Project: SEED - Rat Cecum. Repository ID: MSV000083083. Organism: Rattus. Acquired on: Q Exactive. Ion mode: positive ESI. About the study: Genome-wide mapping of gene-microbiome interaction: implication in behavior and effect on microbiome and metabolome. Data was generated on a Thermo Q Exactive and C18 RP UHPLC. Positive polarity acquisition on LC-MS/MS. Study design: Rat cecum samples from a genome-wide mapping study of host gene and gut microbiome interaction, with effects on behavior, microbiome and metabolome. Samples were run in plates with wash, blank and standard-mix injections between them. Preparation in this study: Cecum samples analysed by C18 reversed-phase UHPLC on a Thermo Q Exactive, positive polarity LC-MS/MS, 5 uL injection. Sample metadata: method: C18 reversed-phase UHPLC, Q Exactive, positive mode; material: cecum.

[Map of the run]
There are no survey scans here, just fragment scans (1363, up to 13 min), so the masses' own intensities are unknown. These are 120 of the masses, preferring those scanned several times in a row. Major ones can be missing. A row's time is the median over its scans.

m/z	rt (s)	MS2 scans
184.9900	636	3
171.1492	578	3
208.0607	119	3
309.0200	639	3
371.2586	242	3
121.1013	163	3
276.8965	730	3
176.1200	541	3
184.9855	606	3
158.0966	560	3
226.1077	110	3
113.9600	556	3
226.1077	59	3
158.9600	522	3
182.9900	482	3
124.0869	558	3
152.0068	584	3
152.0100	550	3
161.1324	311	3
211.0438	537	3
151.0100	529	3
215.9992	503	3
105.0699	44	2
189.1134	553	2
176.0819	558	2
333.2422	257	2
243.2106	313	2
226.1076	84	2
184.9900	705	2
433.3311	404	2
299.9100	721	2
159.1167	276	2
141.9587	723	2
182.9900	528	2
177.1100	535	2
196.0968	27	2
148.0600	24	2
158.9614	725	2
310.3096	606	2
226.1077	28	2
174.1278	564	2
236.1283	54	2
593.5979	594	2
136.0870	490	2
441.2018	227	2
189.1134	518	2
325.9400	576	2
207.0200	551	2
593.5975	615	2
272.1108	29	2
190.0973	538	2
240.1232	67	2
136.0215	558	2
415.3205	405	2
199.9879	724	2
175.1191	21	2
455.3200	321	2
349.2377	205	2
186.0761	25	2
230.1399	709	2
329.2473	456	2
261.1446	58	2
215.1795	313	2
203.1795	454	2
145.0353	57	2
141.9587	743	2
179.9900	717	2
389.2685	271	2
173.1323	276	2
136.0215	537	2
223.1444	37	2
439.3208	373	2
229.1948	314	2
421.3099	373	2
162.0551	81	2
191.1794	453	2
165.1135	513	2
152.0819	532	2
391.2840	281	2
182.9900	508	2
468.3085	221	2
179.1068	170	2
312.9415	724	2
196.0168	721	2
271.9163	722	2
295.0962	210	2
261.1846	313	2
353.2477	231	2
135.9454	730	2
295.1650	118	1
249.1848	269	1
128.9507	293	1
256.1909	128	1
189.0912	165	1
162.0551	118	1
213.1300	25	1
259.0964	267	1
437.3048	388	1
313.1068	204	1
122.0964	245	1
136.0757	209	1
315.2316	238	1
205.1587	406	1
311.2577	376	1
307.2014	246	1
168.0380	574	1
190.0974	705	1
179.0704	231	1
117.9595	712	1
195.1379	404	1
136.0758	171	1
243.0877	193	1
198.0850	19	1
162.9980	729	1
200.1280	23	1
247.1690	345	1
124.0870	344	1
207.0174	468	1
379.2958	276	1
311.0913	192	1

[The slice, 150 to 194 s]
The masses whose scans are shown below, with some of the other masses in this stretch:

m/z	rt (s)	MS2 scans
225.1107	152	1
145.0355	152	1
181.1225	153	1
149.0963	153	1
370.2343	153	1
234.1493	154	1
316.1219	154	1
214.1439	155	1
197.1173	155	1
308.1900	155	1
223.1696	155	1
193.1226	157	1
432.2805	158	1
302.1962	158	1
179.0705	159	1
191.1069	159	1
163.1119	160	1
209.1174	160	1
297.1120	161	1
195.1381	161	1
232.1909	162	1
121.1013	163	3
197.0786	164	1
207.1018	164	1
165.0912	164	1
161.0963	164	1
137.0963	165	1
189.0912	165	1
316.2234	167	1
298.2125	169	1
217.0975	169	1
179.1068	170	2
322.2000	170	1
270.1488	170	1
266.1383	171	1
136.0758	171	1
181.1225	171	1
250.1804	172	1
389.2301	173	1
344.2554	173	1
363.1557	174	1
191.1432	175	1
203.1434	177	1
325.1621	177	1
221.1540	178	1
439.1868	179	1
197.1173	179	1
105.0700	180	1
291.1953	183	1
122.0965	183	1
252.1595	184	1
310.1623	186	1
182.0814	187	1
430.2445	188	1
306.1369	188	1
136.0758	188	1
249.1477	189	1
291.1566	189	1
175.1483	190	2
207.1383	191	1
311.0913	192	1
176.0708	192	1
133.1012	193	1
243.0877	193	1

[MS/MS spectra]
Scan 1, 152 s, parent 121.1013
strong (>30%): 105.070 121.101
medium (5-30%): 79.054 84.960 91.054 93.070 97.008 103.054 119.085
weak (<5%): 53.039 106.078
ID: Composition C9H13+; not identified further. Likely class: Benzene and substituted derivatives.
Peak assignments:
121.101 C9H13+ precursor
105.070 C8H9+ (loss of CH4)
93.070 C7H9+ (loss of C2H4)
91.054 C7H7+ (loss of C2H6)
79.054 C6H7+ (loss of C3H6)

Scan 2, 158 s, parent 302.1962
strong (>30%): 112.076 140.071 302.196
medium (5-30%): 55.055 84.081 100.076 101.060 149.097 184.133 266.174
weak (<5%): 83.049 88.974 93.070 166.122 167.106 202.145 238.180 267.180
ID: C15H28NO5+; most likely C15H27NO5 as [M+H]+. No structure assigned.
Peak assignments:
302.196 C15H28NO5+ precursor
266.174 C15H24NO3+ (loss of 2 H2O)
238.180 C14H24NO2+ (loss of CH2O2 + H2O)
202.145 C10H20NO3+
184.133 C10H18NO2+
167.106 C10H15O2+
166.122 C10H16NO+
149.097 C10H13O+
140.071 C7H10NO2+
112.076 C6H10NO+
101.060 C5H9O2+
100.076 C5H10NO+
84.081 C5H10N+
83.049 C5H7O+
55.055 C4H7+

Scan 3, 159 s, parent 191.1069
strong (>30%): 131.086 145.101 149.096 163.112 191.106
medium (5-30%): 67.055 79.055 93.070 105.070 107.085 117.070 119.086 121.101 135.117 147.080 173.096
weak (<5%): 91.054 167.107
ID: Composition C12H15O2+; not identified further.
Peak assignments:
191.106 C12H15O2+ precursor
173.096 C12H13O+ (loss of H2O)
163.112 C11H15O+ (loss of CO)
149.096 C10H13O+ (loss of C2H2O)
147.080 C10H11O+ (loss of C2H4O)
145.101 C11H13+ (loss of CH2O2)
135.117 C10H15+ (loss of C2O2)
131.086 C10H11+ (loss of C2H4O2)
121.101 C9H13+ (loss of C3H2O2)
119.086 C9H11+ (loss of C3H4O2)
117.070 C9H9+ (loss of C3H6O2)
107.085 C8H11+ (loss of C4H4O2)
105.070 C8H9+ (loss of C4H6O2)
93.070 C7H9+ (loss of C5H6O2)
79.055 C6H7+
67.055 C5H7+

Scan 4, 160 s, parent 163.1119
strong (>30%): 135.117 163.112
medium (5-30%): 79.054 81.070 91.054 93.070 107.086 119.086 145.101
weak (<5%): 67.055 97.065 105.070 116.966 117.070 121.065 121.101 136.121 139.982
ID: Composition C11H15O+; not identified further.
Peak assignments:
163.112 C11H15O+ precursor
145.101 C11H13+ (loss of H2O)
135.117 C10H15+ (loss of CO)
121.101 C9H13+ (loss of C2H2O)
119.086 C9H11+ (loss of C2H4O)
117.070 C9H9+ (loss of C2H6O)
107.086 C8H11+ (loss of C3H4O)
105.070 C8H9+ (loss of C3H6O)
97.065 C6H9O+ (loss of C5H6)
93.070 C7H9+ (loss of C4H6O)
91.054 C7H7+ (loss of C4H8O)
81.070 C6H9+ (loss of C5H6O)
79.054 C6H7+ (loss of C5H8O)
67.055 C5H7+ (loss of C6H8O)

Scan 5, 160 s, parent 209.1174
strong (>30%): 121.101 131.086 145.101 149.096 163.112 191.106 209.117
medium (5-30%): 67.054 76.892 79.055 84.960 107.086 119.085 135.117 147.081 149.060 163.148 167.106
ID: Tentatively 12-hydroxyjasmonic acid, O=C(O)CC1CCC(=O)C1CC=CCCO or a related isomer (C12H18O4, [M+H-H2O]+).
Possible structures for C12H18O4 [M+H-H2O]+ (probability):
12-hydroxyjasmonic acid, O=C(O)CC1CCC(=O)C1CC=CCCO: 0.22
4'-hydroxyjasmonic acid, CC(O)C=CCC1C(=O)CCC1CC(=O)O: 0.06
other: 0.72
Peak assignments:
209.117 C12H17O3+ precursor
191.106 C12H15O2+ (loss of H2O)
167.106 C10H15O2+ (loss of C2H2O)
163.112 C11H15O+ (loss of CH2O2)
149.096 C10H13O+ (loss of C2H4O2)
149.060 C9H9O2+ (loss of C3H8O)
147.081 C10H11O+ (loss of C2H6O2)
145.101 C11H13+ (loss of CH2O2 + H2O)
135.117 C10H15+ (loss of C2H2O3)
131.086 C10H11+ (loss of C2H6O3)
121.101 C9H13+ (loss of C3H4O3)
119.085 C9H11+ (loss of C3H6O3)
107.086 C8H11+
79.055 C6H7+
67.054 C5H7+

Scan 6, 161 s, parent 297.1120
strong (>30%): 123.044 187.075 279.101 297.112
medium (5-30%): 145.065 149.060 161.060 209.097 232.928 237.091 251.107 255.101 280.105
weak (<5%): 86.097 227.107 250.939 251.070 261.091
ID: Composition C18H17O4+; not identified further.
Peak assignments:
297.112 C18H17O4+ precursor
279.101 C18H15O3+ (loss of H2O)
261.091 C18H13O2+ (loss of 2 H2O)
255.101 C16H15O3+ (loss of C2H2O)
251.107 C17H15O2+ (loss of CH2O2)
237.091 C16H13O2+ (loss of C2H4O2)
227.107 C15H15O2+ (loss of C3H2O2)
209.097 C15H13O+ (loss of C3H4O3)
187.075 C12H11O2+
161.060 C10H9O2+
149.060 C9H9O2+
145.065 C10H9O+
123.044 C7H7O2+

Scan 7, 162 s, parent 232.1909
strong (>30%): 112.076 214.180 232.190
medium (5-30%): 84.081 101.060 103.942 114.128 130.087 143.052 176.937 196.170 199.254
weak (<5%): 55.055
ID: C12H26NO3+; most likely C12H25NO3 as [M+H]+. No structure assigned.
Peak assignments:
232.190 C12H26NO3+ precursor
214.180 C12H24NO2+ (loss of H2O)
196.170 C12H22NO+ (loss of 2 H2O)
130.087 C6H12NO2+
114.128 C7H16N+
112.076 C6H10NO+
101.060 C5H9O2+
84.081 C5H10N+
55.055 C4H7+

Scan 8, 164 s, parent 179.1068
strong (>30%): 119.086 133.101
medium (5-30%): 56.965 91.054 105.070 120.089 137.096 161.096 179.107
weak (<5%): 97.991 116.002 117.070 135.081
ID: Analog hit: 3-hydroxy-4,6-nonadienoic acid | CCC=CC=CC(O)CC(=O)O | [M+H-H2O]+ | delta +26.0157 | +C2H2. Ion formula C11H15O2+. Reads as C2H2 more (two carbons and a double bond). The formula is firmer than the structure.
Peak assignments:
179.107 C11H15O2+ precursor
161.096 C11H13O+ (loss of H2O)
137.096 C9H13O+ (loss of C2H2O)
135.081 C9H11O+ (loss of C2H4O)
133.101 C10H13+ (loss of CH2O2)
119.086 C9H11+ (loss of C2H4O2)
117.070 C9H9+ (loss of C2H6O2)
105.070 C8H9+ (loss of C3H6O2)
91.054 C7H7+ (loss of C4H8O2)

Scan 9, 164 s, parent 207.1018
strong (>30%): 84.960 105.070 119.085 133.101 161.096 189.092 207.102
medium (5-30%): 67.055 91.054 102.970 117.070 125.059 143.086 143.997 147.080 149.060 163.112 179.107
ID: Composition C12H15O3+; not identified further.
Possible structures for C12H14O3 [M+H]+ (probability):
4-methyl-2-oxatricyclo[6.3.1.04,12]dodec-7-ene-3,9-dione, CC12CCC=C3C(=O)CCC(OC1=O)C32: 0.08
3a,4,5,6,9,10-hexahydro-1H-benzo[d][1]benzofuran-2,8-dione, O=C1C=C2CCCC3OC(=O)CC23CC1: 0.08
CC12CCC(=O)C1C1(C=CC(=O)O1)CC2: 0.06
other: 0.78
Peak assignments:
207.102 C12H15O3+ precursor
189.092 C12H13O2+ (loss of H2O)
179.107 C11H15O2+ (loss of CO)
163.112 C11H15O+ (loss of CO2)
161.096 C11H13O+ (loss of CH2O2)
149.060 C9H9O2+ (loss of C3H6O)
147.080 C10H11O+ (loss of C2H4O2)
143.086 C11H11+ (loss of CH2O2 + H2O)
133.101 C10H13+ (loss of C2H2O3)
125.059 C7H9O2+ (loss of C5H6O)
119.085 C9H11+ (loss of C3H4O3)
117.070 C9H9+ (loss of C3H6O3)
105.070 C8H9+
91.054 C7H7+
67.055 C5H7+

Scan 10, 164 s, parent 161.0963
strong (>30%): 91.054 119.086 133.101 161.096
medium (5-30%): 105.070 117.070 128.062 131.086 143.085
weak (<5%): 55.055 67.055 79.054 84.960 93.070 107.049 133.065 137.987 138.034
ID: Composition C11H13O+; not identified further.
Peak assignments:
161.096 C11H13O+ precursor
143.085 C11H11+ (loss of H2O)
133.101 C10H13+ (loss of CO)
133.065 C9H9O+ (loss of C2H4)
131.086 C10H11+ (loss of CH2O)
128.062 C10H8+•
119.086 C9H11+ (loss of C2H2O)
117.070 C9H9+ (loss of C2H4O)
105.070 C8H9+ (loss of C3H4O)
93.070 C7H9+ (loss of C4H4O)
91.054 C7H7+ (loss of C4H6O)
79.054 C6H7+ (loss of C5H6O)
67.055 C5H7+ (loss of C6H6O)

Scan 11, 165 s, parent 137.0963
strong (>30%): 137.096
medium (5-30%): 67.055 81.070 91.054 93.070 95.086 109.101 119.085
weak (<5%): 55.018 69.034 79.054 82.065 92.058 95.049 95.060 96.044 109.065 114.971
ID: Composition C9H13O+; not identified further.
Peak assignments:
137.096 C9H13O+ precursor
119.085 C9H11+ (loss of H2O)
109.101 C8H13+ (loss of CO)
109.065 C7H9O+ (loss of C2H4)
95.086 C7H11+ (loss of C2H2O)
95.049 C6H7O+ (loss of C3H6)
93.070 C7H9+ (loss of C2H4O)
91.054 C7H7+ (loss of C2H6O)
81.070 C6H9+ (loss of C3H4O)
79.054 C6H7+ (loss of C3H6O)
69.034 C4H5O+ (loss of C5H8)
67.055 C5H7+ (loss of C4H6O)
55.018 C3H3O+ (loss of C6H10)

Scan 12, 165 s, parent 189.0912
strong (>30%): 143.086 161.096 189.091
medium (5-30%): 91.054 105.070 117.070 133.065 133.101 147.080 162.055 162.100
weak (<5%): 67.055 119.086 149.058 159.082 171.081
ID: Composition C12H13O2+; not identified further.
Peak assignments:
189.091 C12H13O2+ precursor
171.081 C12H11O+ (loss of H2O)
161.096 C11H13O+ (loss of CO)
147.080 C10H11O+ (loss of C2H2O)
143.086 C11H11+ (loss of CH2O2)
133.101 C10H13+ (loss of C2O2)
133.065 C9H9O+ (loss of C3H4O)
119.086 C9H11+ (loss of C3H2O2)
117.070 C9H9+ (loss of C3H4O2)
105.070 C8H9+ (loss of C4H4O2)
91.054 C7H7+ (loss of C5H6O2)
67.055 C5H7+

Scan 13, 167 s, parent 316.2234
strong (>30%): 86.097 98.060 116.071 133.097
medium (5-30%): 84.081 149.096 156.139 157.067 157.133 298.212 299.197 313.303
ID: Best ion formula, uncertain: C15H30N3O4+.
Peak assignments:
299.197 C15H27N2O4+ (loss of NH3)
298.212 C15H28N3O3+ (loss of H2O)
157.133 C8H17N2O+
156.139 C9H18NO+
149.096 C10H13O+
133.097 C5H13N2O2+
116.071 C5H10NO2+
98.060 C5H8NO+
86.097 C5H12N+
84.081 C5H10N+

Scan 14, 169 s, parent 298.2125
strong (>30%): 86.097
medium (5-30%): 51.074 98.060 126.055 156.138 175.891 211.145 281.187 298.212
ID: Best ion formula, uncertain: C15H28N3O3+.
Peak assignments:
298.212 C15H28N3O3+ precursor
281.187 C15H25N2O3+ (loss of NH3)
156.138 C9H18NO+
126.055 C6H8NO2+
98.060 C5H8NO+
86.097 C5H12N+

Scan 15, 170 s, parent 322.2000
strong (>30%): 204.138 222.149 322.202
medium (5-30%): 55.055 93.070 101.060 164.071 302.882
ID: Composition C18H28NO4+; not identified further.
Peak assignments:
322.202 C18H28NO4+ precursor
222.149 C13H20NO2+
204.138 C13H18NO+
164.071 C9H10NO2+
101.060 C5H9O2+
93.070 C7H9+
55.055 C4H7+

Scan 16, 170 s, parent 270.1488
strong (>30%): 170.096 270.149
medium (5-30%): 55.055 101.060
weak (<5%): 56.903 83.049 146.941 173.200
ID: C17H20NO2+; most likely C17H20NO2 as [M]+. No structure assigned.
Possible structures for C17H20NO2 [M]+ (probability):
O=C(O)CCCC[n+]1ccc(Cc2ccccc2)cc1 (in silico): 0.09
O=C(O)CCCC[n+]1cccc(Cc2ccccc2)c1 (in silico): 0.08
other: 0.83
Peak assignments:
270.149 C17H20NO2+ precursor
170.096 C12H12N+
101.060 C5H9O2+
83.049 C5H7O+
55.055 C4H7+

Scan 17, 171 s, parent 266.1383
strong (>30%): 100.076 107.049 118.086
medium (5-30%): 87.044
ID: Composition C14H20NO4+; not identified further.
Peak assignments:
118.086 C5H12NO2+
107.049 C7H7O+
100.076 C5H10NO+
87.044 C4H7O2+

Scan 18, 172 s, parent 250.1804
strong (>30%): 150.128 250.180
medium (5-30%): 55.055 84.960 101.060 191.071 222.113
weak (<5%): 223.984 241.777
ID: Composition C15H24NO2+; not identified further.
Peak assignments:
250.180 C15H24NO2+ precursor
150.128 C10H16N+
101.060 C5H9O2+
55.055 C4H7+

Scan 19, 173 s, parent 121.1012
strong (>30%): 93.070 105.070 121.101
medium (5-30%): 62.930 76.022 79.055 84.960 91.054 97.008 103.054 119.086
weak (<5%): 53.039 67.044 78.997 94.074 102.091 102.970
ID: Composition C9H13+; not identified further. Likely class: Benzene and substituted derivatives.
Peak assignments:
121.101 C9H13+ precursor
105.070 C8H9+ (loss of CH4)
93.070 C7H9+ (loss of C2H4)
91.054 C7H7+ (loss of C2H6)
79.055 C6H7+ (loss of C3H6)
53.039 C4H5+ (loss of C5H8)

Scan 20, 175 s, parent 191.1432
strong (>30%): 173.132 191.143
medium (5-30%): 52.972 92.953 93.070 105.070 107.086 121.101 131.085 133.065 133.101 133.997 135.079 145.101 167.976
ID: Composition C13H19O+; not identified further.
Peak assignments:
191.143 C13H19O+ precursor
173.132 C13H17+ (loss of H2O)
145.101 C11H13+ (loss of C2H6O)
133.101 C10H13+ (loss of C3H6O)
133.065 C9H9O+ (loss of C4H10)
131.085 C10H11+ (loss of C3H8O)
121.101 C9H13+ (loss of C4H6O)
107.086 C8H11+ (loss of C5H8O)
105.070 C8H9+ (loss of C5H10O)
93.070 C7H9+ (loss of C6H10O)

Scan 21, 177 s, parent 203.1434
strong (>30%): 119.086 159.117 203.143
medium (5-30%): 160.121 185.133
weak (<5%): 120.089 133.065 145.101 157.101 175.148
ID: Composition C14H19O+; not identified further.
Peak assignments:
203.143 C14H19O+ precursor
185.133 C14H17+ (loss of H2O)
159.117 C12H15+ (loss of C2H4O)
157.101 C12H13+ (loss of C2H6O)
145.101 C11H13+ (loss of C3H6O)
133.065 C9H9O+ (loss of C5H10)
119.086 C9H11+ (loss of C5H8O)

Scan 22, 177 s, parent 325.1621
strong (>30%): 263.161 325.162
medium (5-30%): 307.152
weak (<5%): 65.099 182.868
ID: Composition C15H26NaO6+; not identified further.
Peak assignments:
325.162 C15H26NaO6+ precursor
307.152 C15H24NaO5+ (loss of H2O)
263.161 C14H24NaO3+ (loss of CH2O3)

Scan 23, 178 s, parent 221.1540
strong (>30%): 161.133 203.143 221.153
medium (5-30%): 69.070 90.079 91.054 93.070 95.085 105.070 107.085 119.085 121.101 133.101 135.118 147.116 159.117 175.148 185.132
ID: C14H21O2+; most likely C14H20O2 as [M+H]+. No structure assigned.
Peak assignments:
221.153 C14H21O2+ precursor
203.143 C14H19O+ (loss of H2O)
185.132 C14H17+ (loss of 2 H2O)
175.148 C13H19+ (loss of CH2O2)
161.133 C12H17+ (loss of C2H4O2)
159.117 C12H15+ (loss of C2H6O2)
147.116 C11H15+ (loss of C3H6O2)
133.101 C10H13+ (loss of C4H8O2)
121.101 C9H13+
119.085 C9H11+
107.085 C8H11+
105.070 C8H9+
95.085 C7H11+
93.070 C7H9+
91.054 C7H7+
69.070 C5H9+

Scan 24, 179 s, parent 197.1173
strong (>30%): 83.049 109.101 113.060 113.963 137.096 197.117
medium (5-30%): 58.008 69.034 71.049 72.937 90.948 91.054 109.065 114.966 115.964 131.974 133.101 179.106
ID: Composition C11H17O3+; not identified further.
Peak assignments:
197.117 C11H17O3+ precursor
179.106 C11H15O2+ (loss of H2O)
137.096 C9H13O+ (loss of C2H4O2)
133.101 C10H13+ (loss of CH2O2 + H2O)
113.060 C6H9O2+ (loss of C5H8O)
109.101 C8H13+ (loss of C3H4O3)
109.065 C7H9O+ (loss of C4H8O2)
91.054 C7H7+
83.049 C5H7O+
71.049 C4H7O+
69.034 C4H5O+

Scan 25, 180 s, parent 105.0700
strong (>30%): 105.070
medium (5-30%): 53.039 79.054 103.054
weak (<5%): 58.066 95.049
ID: Composition C8H9+; not identified further.
Peak assignments:
105.070 C8H9+ precursor
79.054 C6H7+ (loss of C2H2)
53.039 C4H5+ (loss of C4H4)

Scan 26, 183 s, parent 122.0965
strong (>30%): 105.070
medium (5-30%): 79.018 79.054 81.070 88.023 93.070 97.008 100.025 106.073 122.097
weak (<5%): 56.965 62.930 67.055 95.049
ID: Composition C8H12N+; not identified further. Likely class: Benzene and substituted derivatives.
Peak assignments:
122.097 C8H12N+ precursor
105.070 C8H9+ (loss of NH3)
93.070 C7H9+ (loss of CH3N)
81.070 C6H9+ (loss of C2H3N)
79.054 C6H7+ (loss of C2H5N)
67.055 C5H7+ (loss of C3H5N)

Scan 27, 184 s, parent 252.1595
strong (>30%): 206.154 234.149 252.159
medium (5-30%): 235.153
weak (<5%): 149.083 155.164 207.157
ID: C14H22NO3+; most likely C14H21NO3 as [M+H]+. No structure assigned.
Possible structures for C14H21NO3 [M+H]+ (probability):
CC(C)CC(NCCc1ccc(O)cc1)C(=O)O: 0.10
8-(5-hydroxy-6-methyl-2-pyridinyl)octanoic acid, Cc1nc(CCCCCCCC(=O)O)ccc1O: 0.06
2-[(2-hydroxy-2-phenylethyl)amino]-4-methylpentanoic acid, CC(C)CC(NCC(O)c1ccccc1)C(=O)O: 0.05
other: 0.79
Peak assignments:
252.159 C14H22NO3+ precursor
234.149 C14H20NO2+ (loss of H2O)
206.154 C13H20NO+ (loss of CH2O2)

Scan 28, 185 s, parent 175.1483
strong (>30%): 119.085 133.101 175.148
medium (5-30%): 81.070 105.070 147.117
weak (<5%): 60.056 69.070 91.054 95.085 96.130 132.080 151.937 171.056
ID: Composition C13H19+; not identified further.
Possible structures for C13H20O [M+H-H2O]+ (probability):
2,5,5-trimethyl-1,3,6,7-tetrahydronaphthalen-2-ol, CC1(O)CC=C2C(=CCCC2(C)C)C1: 0.12
CC1=CC2=CC(O)CC(C)(C)C2CC1 (in silico): 0.03
other: 0.85
Peak assignments:
175.148 C13H19+ precursor
147.117 C11H15+ (loss of C2H4)
133.101 C10H13+ (loss of C3H6)
119.085 C9H11+ (loss of C4H8)
105.070 C8H9+ (loss of C5H10)
95.085 C7H11+ (loss of C6H8)
91.054 C7H7+ (loss of C6H12)
81.070 C6H9+ (loss of C7H10)
69.070 C5H9+

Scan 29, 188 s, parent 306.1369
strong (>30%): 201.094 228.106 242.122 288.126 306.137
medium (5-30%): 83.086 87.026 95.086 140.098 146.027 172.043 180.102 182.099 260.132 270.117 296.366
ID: C13H24NO5S+; most likely C13H23NO5S as [M+H]+. No structure assigned. Likely class: Carboxylic acids and derivatives.
Peak assignments:
306.137 C13H24NO5S+ precursor
288.126 C13H22NO4S+ (loss of H2O)
270.117 C13H20NO3S+ (loss of 2 H2O)
260.132 C12H22NO3S+ (loss of CH2O2)
242.122 C12H20NO2S+ (loss of CH2O2 + H2O)
228.106 C11H18NO2S+ (loss of C2H6O3)
201.094 C10H17O2S+
182.099 C10H16NS+
180.102 C10H14NO2+
172.043 C7H10NO2S+
146.027 C5H8NO2S+
95.086 C7H11+
87.026 C4H7S+
83.086 C6H11+

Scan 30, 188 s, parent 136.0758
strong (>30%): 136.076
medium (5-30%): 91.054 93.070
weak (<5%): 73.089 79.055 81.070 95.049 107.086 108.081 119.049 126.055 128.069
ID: Composition C8H10NO+; not identified further.
Peak assignments:
136.076 C8H10NO+ precursor
119.049 C8H7O+ (loss of NH3)
108.081 C7H10N+ (loss of CO)
95.049 C6H7O+ (loss of C2H3N)
93.070 C7H9+ (loss of HNCO)
91.054 C7H7+ (loss of CH3NO)
81.070 C6H9+ (loss of C2HNO)
79.055 C6H7+ (loss of C2H3NO)

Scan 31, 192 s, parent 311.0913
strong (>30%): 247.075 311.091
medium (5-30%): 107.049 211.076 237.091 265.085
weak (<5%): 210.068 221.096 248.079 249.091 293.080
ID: C18H15O5+; most likely C18H14O5 as [M+H]+. No structure assigned.
Peak assignments:
311.091 C18H15O5+ precursor
265.085 C17H13O3+ (loss of CH2O2)
247.075 C17H11O2+ (loss of CH2O2 + H2O)
237.091 C16H13O2+ (loss of C2H2O3)
211.076 C14H11O2+
107.049 C7H7O+

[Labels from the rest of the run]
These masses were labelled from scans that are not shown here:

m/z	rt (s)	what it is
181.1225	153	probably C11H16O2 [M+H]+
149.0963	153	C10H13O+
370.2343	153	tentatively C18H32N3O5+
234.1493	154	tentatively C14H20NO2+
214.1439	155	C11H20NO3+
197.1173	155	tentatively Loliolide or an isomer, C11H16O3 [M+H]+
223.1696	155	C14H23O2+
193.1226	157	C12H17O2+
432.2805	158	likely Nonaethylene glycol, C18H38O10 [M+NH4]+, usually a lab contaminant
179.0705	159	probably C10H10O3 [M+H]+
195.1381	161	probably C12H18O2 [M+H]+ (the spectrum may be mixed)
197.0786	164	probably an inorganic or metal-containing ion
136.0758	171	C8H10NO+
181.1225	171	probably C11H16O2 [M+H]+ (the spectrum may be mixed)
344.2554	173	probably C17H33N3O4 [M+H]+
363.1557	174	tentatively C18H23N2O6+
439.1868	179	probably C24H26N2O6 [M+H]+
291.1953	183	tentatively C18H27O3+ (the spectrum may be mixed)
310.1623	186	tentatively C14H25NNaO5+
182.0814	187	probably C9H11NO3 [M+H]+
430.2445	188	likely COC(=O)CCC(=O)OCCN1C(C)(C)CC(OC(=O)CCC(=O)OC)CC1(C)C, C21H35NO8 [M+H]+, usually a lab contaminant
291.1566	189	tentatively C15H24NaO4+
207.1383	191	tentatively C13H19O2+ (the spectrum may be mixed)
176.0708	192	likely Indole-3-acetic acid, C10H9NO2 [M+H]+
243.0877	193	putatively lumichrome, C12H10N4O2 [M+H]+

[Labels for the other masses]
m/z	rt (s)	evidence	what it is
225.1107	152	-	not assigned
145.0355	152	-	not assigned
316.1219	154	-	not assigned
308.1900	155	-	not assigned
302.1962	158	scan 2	probably C15H27NO5 [M+H]+
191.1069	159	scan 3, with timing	probably [M+H-2H2O]+ of the molecule that gives 209.1174 (tentatively 12-hydroxyjasmonic acid or an isomer)
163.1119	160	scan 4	C11H15O+
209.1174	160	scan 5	tentatively 12-hydroxyjasmonic acid or an isomer, C12H18O4 [M+H-H2O]+
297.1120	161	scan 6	C18H17O4+
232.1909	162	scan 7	probably C12H25NO3 [M+H]+
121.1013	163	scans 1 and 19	C9H13+
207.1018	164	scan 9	C12H15O3+
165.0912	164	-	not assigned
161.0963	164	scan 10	C11H13O+
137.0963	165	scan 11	C9H13O+
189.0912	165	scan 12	C12H13O2+
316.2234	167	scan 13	tentatively C15H30N3O4+
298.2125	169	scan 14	tentatively C15H28N3O3+
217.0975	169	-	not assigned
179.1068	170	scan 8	C11H15O2+
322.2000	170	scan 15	C18H28NO4+
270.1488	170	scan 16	probably C17H20NO2 [M]+
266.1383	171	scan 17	C14H20NO4+
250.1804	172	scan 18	C15H24NO2+
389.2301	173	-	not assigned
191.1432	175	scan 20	C13H19O+
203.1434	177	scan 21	C14H19O+
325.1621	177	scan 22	C15H26NaO6+
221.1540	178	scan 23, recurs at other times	probably C14H20O2 [M+H]+ (perhaps background, or a peak's tail)
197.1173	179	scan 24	C11H17O3+
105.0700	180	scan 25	C8H9+
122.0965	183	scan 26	C8H12N+
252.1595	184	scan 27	probably C14H21NO3 [M+H]+
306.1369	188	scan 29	probably C13H23NO5S [M+H]+
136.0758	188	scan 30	C8H10NO+
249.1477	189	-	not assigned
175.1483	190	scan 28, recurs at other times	C13H19+ (perhaps background, or a peak's tail)
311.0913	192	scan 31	probably C18H14O5 [M+H]+
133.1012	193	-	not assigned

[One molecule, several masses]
- At 160 s, 2 masses probably come from one molecule, tentatively 12-hydroxyjasmonic acid or an isomer (C12H18O4): 209.1174 [M+H-H2O]+ and 191.1069 [M+H-2H2O]+.